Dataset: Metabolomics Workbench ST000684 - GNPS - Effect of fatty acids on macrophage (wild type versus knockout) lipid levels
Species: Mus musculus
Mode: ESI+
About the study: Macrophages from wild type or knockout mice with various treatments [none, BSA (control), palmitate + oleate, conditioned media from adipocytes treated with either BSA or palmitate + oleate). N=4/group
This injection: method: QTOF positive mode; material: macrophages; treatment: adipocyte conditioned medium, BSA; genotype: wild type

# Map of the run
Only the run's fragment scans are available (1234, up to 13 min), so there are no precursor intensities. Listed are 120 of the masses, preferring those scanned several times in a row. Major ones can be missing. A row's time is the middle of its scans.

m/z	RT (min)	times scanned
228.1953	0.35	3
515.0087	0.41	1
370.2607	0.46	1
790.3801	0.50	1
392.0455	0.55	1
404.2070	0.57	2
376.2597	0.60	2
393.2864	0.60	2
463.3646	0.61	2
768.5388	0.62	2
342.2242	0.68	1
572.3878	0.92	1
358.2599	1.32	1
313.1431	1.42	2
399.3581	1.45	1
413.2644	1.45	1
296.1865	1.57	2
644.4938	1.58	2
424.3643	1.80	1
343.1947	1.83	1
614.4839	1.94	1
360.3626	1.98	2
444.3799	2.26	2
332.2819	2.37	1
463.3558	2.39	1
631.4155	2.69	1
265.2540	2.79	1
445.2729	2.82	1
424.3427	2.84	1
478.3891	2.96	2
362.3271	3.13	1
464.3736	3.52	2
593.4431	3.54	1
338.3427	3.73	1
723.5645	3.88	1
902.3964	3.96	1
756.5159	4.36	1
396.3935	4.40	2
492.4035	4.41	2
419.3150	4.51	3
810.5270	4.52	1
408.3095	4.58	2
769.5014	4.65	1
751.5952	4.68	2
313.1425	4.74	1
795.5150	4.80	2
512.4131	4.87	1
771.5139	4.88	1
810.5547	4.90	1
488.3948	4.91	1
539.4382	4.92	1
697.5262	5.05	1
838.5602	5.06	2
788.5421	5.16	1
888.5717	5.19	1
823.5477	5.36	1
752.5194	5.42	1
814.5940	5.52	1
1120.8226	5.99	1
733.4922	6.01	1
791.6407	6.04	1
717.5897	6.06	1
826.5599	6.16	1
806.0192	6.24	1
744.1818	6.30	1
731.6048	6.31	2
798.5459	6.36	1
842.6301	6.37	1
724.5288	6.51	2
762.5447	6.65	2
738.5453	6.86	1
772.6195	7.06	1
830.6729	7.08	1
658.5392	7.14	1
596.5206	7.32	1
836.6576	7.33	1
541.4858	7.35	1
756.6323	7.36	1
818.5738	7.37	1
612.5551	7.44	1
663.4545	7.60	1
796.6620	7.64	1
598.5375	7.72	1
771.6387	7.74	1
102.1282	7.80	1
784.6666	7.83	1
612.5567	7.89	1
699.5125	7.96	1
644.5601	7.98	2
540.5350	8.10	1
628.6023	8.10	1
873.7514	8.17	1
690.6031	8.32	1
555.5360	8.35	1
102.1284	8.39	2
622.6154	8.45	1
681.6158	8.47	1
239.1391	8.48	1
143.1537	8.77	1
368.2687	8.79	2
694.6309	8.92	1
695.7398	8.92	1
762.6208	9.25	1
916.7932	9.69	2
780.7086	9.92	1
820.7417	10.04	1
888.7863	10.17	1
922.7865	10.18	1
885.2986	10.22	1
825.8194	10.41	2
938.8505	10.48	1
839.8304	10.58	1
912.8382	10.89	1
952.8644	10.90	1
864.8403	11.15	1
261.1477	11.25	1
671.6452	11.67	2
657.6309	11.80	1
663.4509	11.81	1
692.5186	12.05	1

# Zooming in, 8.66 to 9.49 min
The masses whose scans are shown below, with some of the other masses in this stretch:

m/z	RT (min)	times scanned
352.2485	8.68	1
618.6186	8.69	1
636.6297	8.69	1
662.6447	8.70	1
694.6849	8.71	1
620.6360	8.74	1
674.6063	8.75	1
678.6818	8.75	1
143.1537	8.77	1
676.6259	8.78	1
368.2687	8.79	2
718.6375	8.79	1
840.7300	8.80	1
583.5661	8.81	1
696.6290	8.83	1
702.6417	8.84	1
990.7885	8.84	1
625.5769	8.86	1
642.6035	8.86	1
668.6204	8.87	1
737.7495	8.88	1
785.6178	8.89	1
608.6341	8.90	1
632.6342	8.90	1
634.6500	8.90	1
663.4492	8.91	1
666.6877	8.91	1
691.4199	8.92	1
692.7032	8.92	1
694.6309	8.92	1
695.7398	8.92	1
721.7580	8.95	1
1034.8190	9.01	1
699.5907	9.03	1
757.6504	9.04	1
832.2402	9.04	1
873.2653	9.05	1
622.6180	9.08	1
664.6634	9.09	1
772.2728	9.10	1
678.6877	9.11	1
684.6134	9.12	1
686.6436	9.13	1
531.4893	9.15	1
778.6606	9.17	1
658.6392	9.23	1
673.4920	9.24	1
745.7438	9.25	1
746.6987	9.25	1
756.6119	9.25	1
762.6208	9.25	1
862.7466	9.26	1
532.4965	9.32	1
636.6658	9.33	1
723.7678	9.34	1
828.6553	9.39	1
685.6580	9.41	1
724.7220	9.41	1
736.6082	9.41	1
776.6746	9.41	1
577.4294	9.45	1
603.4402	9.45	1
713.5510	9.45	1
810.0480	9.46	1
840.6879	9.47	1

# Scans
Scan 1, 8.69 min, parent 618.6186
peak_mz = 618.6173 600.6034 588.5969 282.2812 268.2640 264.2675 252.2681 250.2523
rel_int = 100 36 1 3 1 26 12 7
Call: Composition C41H80NO2+; not identified further. Estimated probability 1.00.
Assigned peaks: 618.6173: precursor; 600.6034: C41H78NO+ (H2O lost); 264.2675: C18H34N+; 252.2681: C17H34N+; 250.2523: C17H32N+

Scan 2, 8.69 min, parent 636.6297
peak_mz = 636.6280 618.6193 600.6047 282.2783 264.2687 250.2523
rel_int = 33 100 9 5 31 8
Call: Lipid: Cer 18:1;O2/23:0 (C41H81NO3, [M+H]+). Double-bond positions are not determined.
Assigned peaks: 636.6280: precursor; 618.6193: C41H80NO2+ (H2O lost); 600.6047: C41H78NO+ (2 H2O lost); 282.2783: C18H36NO+; 264.2687: C18H34N+; 250.2523: C17H32N+

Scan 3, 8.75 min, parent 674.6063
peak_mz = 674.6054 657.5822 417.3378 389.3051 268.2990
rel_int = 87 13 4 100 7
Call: C43H80NO4+; most likely C43H76O4 as [M+NH4]+. No structure assigned. Estimated probability 0.98.
Assigned peaks: 674.6054: precursor; 657.5822: C43H77O4+ (NH3 lost); 417.3378: C27H45O3+; 389.3051: C25H41O3+; 268.2990: C18H38N+

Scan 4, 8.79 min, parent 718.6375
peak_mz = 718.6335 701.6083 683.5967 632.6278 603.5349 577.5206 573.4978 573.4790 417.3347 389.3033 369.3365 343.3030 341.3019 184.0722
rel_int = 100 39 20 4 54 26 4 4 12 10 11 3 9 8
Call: Fragments are those of a diacylglycerol. Mass fits DG 42:4, C45H80O5, as [M+NH4]+.
Assigned peaks: 718.6335: precursor; 701.6083: C45H81O5+ (NH3 lost); 683.5967: C45H79O4+ (H2O + NH3 lost); 603.5349: C39H71O4+; 577.5206: C37H69O4+; 417.3347: C27H45O3+; 389.3033: C25H41O3+; 369.3365: C23H45O3+

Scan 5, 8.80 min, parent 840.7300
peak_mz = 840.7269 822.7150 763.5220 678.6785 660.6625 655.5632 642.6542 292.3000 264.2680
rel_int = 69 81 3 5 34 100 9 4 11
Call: Composition C50H98NO8+; not identified further. Estimated probability 1.00. Class: Sphingolipids.
Assigned peaks: 840.7269: precursor; 822.7150: C50H96NO7+ (H2O lost); 678.6785: C44H88NO3+; 660.6625: C44H86NO2+; 642.6542: C44H84NO+; 292.3000: C20H38N+; 264.2680: C18H34N+

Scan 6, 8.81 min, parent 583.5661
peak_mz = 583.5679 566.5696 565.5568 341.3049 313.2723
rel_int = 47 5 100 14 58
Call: Composition C37H75O4+; not identified further. Estimated probability 1.00.
Assigned peaks: 583.5679: precursor; 565.5568: C37H73O3+ (H2O lost); 341.3049: C21H41O3+; 313.2723: C19H37O3+

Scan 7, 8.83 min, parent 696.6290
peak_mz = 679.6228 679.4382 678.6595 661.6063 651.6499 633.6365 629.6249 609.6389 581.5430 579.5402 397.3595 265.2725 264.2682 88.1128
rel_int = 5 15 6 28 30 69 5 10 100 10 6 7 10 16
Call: Tentative composition C46H82NO3+.

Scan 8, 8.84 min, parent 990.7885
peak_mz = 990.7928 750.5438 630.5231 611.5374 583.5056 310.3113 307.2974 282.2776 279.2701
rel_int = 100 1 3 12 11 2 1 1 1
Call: C59H109NO8P+; most likely C59H108NO8P as [M+H]+. No structure assigned. Estimated probability 0.72.
Assigned peaks: 990.7928: precursor; 750.5438: C43H77NO7P+; 630.5231: C36H73NO5P+; 611.5374: C41H71O3+; 583.5056: C39H67O3+; 310.3113: C20H40NO+; 307.2974: C21H39O+; 282.2776: C18H36NO+; 279.2701: C19H35O+
Chance of each structure for C59H108NO8P [M+H]+: CCC=CCC=CCC=CCC=CCC=CCCCCCCCCCCCCCCCCCCCCCC(=O)OCC(O)COP(=O)(O)OCCNC(=O)CCCCCCCCCCCCCCC (0.16); CCCCCC=CCC=CCC=CCC=CCC=CCCCCCCCCCCCCCCCCCCC(=O)OCC(O)COP(=O)(O)OCCNC(=O)CCCCCCCCCCCCCCC (0.14); CCC=CCC=CCC=CCC=CCC=CCCCCCCCCCCCCCCCCCCCC(=O)OCC(O)COP(=O)(O)OCCNC(=O)CCCCCCCCCCCCCCCCC (0.13); CCCCCC=CCC=CCC=CCC=CCC=CCCCCCCCCCCCCCCCCC(=O)OCC(O)COP(=O)(O)OCCNC(=O)CCCCCCCCCCCCCCCCC (0.13); none of these (0.44)

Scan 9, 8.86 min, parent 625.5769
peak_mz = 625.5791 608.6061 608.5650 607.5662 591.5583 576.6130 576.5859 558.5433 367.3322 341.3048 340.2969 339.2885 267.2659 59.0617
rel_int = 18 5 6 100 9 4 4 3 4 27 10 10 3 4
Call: Tentative composition C39H77O5+.
Assigned peaks: 625.5791: precursor; 607.5662: C39H75O4+ (H2O lost); 341.3048: C21H41O3+; 339.2885: C21H39O3+

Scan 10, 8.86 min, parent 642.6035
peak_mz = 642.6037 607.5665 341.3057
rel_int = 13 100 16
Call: Tentative composition C39H80NO5+.
Assigned peaks: 642.6037: precursor; 607.5665: C39H75O4+ (H2O + NH3 lost); 341.3057: C21H41O3+

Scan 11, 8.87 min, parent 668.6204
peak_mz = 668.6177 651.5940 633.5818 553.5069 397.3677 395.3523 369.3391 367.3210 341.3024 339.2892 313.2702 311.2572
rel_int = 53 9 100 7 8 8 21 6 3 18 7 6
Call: [M+NH4]+ of DG 38:1, C41H78O5 (rule-based lipid annotation).
Assigned peaks: 668.6177: precursor; 651.5940: C41H79O5+ (NH3 lost); 633.5818: C41H77O4+ (H2O + NH3 lost); 397.3677: C25H49O3+; 395.3523: C25H47O3+; 367.3210: C23H43O3+; 339.2892: C21H39O3+; 311.2572: C19H35O3+

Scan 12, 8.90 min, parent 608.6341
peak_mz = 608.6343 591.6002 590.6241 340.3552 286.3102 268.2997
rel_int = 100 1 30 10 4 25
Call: C40H82NO2+; most likely C40H81NO2 as [M+H]+. No structure assigned. Estimated probability 1.00.
Assigned peaks: 608.6343: precursor; 590.6241: C40H80NO+ (H2O lost); 340.3552: C22H46NO+; 286.3102: C18H40NO+; 268.2997: C18H38N+

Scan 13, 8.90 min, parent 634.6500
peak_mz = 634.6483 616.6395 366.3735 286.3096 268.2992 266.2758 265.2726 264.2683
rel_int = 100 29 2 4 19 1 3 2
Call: Composition C42H84NO2+; not identified further. Estimated probability 1.00.
Assigned peaks: 634.6483: precursor; 616.6395: C42H82NO+ (H2O lost); 366.3735: C24H48NO+; 286.3096: C18H40NO+; 268.2992: C18H38N+; 264.2683: C18H34N+

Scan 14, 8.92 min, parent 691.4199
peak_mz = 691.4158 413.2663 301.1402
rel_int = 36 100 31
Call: Tentative composition C40H60NaO8+. This scan alone may not settle the call. Estimated probability 0.76.
Assigned peaks: 691.4158: precursor; 301.1402: C16H22NaO4+

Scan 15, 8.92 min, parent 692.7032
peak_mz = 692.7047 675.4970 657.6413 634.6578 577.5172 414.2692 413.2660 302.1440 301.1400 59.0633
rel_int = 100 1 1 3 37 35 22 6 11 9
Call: Tentative composition C44H90N3O2+. This ion alone may not settle the call.

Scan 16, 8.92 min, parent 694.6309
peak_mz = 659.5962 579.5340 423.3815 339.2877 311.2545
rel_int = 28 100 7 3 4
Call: C43H84NO5+; most likely C43H80O5 as [M+NH4]+. No structure assigned. Estimated probability 0.96. Class: Glycerolipids.
Assigned peaks: 659.5962: C43H79O4+ (H2O + NH3 lost); 579.5340: C37H71O4+; 423.3815: C27H51O3+

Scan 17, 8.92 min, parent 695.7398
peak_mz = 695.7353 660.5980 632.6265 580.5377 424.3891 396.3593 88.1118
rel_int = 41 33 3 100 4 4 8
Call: Likely inorganic or metal-containing ion. Estimated probability 0.80.

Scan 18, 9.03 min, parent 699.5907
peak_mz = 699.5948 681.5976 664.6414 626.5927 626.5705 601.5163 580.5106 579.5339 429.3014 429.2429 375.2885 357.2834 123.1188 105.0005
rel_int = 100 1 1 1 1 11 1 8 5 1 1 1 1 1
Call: Likely inorganic or metal-containing ion. Estimated probability 0.80.

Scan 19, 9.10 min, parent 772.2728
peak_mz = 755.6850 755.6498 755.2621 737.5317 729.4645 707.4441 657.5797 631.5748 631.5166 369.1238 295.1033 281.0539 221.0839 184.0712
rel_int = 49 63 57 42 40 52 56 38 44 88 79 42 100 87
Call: Likely siloxane background ion. This scan alone may not settle the call. Estimated probability 0.93.

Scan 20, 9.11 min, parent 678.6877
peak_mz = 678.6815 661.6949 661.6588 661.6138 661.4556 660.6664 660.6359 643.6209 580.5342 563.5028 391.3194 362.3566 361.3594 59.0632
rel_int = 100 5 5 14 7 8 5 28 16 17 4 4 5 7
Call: Likely inorganic or metal-containing ion. This scan alone may not settle the call. Estimated probability 0.77.

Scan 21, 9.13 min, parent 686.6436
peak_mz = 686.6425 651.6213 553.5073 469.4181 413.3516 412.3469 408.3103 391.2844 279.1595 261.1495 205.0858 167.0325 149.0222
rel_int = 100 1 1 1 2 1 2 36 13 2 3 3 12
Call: Composition C43H85NNaO3+; not identified further. This ion alone may not settle the call.

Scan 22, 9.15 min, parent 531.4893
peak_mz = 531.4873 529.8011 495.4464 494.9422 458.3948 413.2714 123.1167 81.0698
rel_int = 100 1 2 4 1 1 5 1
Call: Small ions: 123.1167 C9H15+, 81.0698 C6H9+.

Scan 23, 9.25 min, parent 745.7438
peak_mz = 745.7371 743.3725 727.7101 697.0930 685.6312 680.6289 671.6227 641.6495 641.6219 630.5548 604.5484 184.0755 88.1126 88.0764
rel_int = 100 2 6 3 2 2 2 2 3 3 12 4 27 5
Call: Small ions: 88.1126 C5H14N+, 88.0764 C4H10NO+.

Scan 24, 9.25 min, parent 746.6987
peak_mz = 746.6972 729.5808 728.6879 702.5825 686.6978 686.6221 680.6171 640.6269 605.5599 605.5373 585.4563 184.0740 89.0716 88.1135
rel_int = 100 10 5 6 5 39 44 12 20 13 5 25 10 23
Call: Mass differences fit H2O to 728.6879. Small ions: 89.0716 C3H9N2O+.

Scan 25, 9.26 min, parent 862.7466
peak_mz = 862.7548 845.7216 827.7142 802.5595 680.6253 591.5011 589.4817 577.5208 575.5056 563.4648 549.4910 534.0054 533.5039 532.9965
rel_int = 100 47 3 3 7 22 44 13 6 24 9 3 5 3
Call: C53H100NO7+; most likely C53H96O7 as [M+NH4]+. No structure assigned. Estimated probability 0.96. Class: Glycerolipids.
Assigned peaks: 862.7548: precursor; 845.7216: C53H97O7+ (NH3 lost); 827.7142: C53H95O6+ (H2O + NH3 lost); 591.5011: C37H67O5+; 589.4817: C37H65O5+; 577.5208: C37H69O4+; 575.5056: C37H67O4+; 563.4648: C35H63O5+; 549.4910: C35H65O4+

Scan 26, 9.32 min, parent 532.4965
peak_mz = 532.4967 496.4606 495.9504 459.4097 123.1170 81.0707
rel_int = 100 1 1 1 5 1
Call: Small ions: 123.1170 C9H15+, 81.0707 C6H9+. Ranked ion formulas (unconfirmed): C31H66NO5+, score 0.16.

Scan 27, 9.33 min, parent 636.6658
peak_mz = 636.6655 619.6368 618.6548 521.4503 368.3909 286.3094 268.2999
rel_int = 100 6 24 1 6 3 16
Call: [M+H]+ of C42H85NO2; a weak lead is N-[(2S,3R)-3-hydroxyoctadecan-2-yl]tetracosanamide, CCCCCCCCCCCCCCCCCCCCCCCC(=O)NC(C)C(O)CCCCCCCCCCCCCCC or something close to it. Estimated probability 0.53.
Assigned peaks: 636.6655: precursor; 619.6368: C42H83O2+ (NH3 lost); 618.6548: C42H84NO+ (H2O lost); 368.3909: C24H50NO+; 286.3094: C18H40NO+; 268.2999: C18H38N+

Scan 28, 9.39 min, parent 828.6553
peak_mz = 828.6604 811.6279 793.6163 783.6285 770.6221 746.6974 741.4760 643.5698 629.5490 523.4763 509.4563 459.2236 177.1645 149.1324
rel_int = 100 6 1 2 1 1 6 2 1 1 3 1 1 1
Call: Mass differences fit NH3 to 811.6279, H2O + NH3 to 793.6163, CH3NO to 783.6285. Small ions: 149.1324 C11H17+.

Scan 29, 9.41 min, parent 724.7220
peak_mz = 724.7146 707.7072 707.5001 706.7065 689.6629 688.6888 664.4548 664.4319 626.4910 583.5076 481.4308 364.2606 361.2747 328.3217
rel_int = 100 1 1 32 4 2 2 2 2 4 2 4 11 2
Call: Tentative composition C46H94NO4+. Estimated probability 0.68.
Assigned peaks: 724.7146: precursor; 706.7065: C46H92NO3+ (H2O lost); 328.3217: C20H42NO2+

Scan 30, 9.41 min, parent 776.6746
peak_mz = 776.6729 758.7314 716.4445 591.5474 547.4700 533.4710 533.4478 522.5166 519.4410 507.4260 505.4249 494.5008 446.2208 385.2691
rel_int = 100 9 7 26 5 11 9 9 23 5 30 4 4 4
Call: Level 3: TG 45:3 | C48H86O6 | [M+NH4]+.
Assigned peaks: 776.6729: precursor; 547.4700: C35H63O4+; 522.5166: C38H66+•; 519.4410: C33H59O4+; 507.4260: C31H57NO4+•; 505.4249: C32H57O4+

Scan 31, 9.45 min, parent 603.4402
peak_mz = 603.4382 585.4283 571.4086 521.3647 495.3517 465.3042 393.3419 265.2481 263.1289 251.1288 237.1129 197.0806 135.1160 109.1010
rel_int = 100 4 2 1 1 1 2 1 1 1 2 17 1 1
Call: Mass differences fit H2O to 585.4283. Small ions: 109.1010 C8H13+.

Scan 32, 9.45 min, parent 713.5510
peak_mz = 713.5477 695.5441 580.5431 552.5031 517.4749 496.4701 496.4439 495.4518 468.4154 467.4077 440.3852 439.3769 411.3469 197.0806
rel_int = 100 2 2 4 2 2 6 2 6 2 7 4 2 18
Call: Tentative composition C48H73O4+. Estimated probability 0.59.
Assigned peaks: 713.5477: precursor; 695.5441: C48H71O3+ (H2O lost); 517.4749: C38H61+; 467.4077: C29H55O4+; 439.3769: C27H51O4+; 411.3469: C25H47O4+; 197.0806: C10H13O4+

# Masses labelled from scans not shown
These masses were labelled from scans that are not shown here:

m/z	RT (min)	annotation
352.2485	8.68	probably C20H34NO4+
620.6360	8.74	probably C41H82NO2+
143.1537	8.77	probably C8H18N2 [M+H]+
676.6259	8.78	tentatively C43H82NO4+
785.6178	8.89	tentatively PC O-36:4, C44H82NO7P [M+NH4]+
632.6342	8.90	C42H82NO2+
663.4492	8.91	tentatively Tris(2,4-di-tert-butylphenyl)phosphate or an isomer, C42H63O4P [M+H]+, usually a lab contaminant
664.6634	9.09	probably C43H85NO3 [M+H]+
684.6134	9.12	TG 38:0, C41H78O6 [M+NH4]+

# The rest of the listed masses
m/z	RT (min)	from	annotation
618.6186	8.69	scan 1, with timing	probably [M+H-H2O]+ of the molecule that gives 636.6297 (Cer 18:1;O2/23:0)
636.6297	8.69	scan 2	Cer 18:1;O2/23:0, C41H81NO3 [M+H]+
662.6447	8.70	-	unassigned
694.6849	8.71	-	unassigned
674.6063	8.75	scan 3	probably C43H76O4 [M+NH4]+
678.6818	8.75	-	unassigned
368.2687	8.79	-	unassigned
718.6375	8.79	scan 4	DG 42:4, C45H80O5 [M+NH4]+
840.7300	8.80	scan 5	C50H98NO8+
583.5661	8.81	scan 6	C37H75O4+
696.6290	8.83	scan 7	tentatively C46H82NO3+
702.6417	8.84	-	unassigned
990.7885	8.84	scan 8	probably C59H108NO8P [M+H]+
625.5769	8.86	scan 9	tentatively C39H77O5+
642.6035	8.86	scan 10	tentatively C39H80NO5+
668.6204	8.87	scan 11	DG 38:1, C41H78O5 [M+NH4]+
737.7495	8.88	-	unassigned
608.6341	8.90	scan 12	probably C40H81NO2 [M+H]+
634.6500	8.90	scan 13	C42H84NO2+
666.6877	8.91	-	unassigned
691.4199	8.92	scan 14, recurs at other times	tentatively C40H60NaO8+ (perhaps background, or a peak's tail)
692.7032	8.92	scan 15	tentatively C44H90N3O2+
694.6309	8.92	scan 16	probably C43H80O5 [M+NH4]+
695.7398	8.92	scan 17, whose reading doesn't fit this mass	unassigned
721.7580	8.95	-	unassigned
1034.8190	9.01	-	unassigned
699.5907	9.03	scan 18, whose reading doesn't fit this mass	unassigned
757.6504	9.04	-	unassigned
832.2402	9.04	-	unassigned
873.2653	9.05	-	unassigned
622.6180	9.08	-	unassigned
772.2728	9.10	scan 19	probably a siloxane background ion
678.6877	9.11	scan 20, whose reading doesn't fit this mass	unassigned
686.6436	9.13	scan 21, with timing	probably [M+Na]+ of the molecule that gives 664.6634 (C43H85NO3)
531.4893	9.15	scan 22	unassigned
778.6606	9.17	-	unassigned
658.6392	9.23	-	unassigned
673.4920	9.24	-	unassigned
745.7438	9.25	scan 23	unassigned
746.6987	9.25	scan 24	unassigned
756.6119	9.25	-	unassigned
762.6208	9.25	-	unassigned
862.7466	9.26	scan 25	probably C53H96O7 [M+NH4]+
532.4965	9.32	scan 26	unassigned
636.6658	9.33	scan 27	tentatively N-[(2S,3R)-3-hydroxyoctadecan-2-yl]tetracosanamide or an isomer, C42H85NO2 [M+H]+
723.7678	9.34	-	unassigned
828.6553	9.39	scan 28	unassigned
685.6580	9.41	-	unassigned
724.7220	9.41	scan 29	tentatively C46H94NO4+
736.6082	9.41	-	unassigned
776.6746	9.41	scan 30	TG 45:3, C48H86O6 [M+NH4]+
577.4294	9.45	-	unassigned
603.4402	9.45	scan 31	unassigned
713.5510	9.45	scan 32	tentatively C48H73O4+
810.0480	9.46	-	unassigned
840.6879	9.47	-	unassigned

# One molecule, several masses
- At 8.69 min, 2 masses probably come from one molecule, Cer 18:1;O2/23:0 (C41H81NO3): 636.6297 [M+H]+ and 618.6186 [M+H-H2O]+.
- At 9.09 min, 2 masses probably come from one molecule, C43H85NO3: 664.6634 [M+H]+ and 686.6436 [M+Na]+.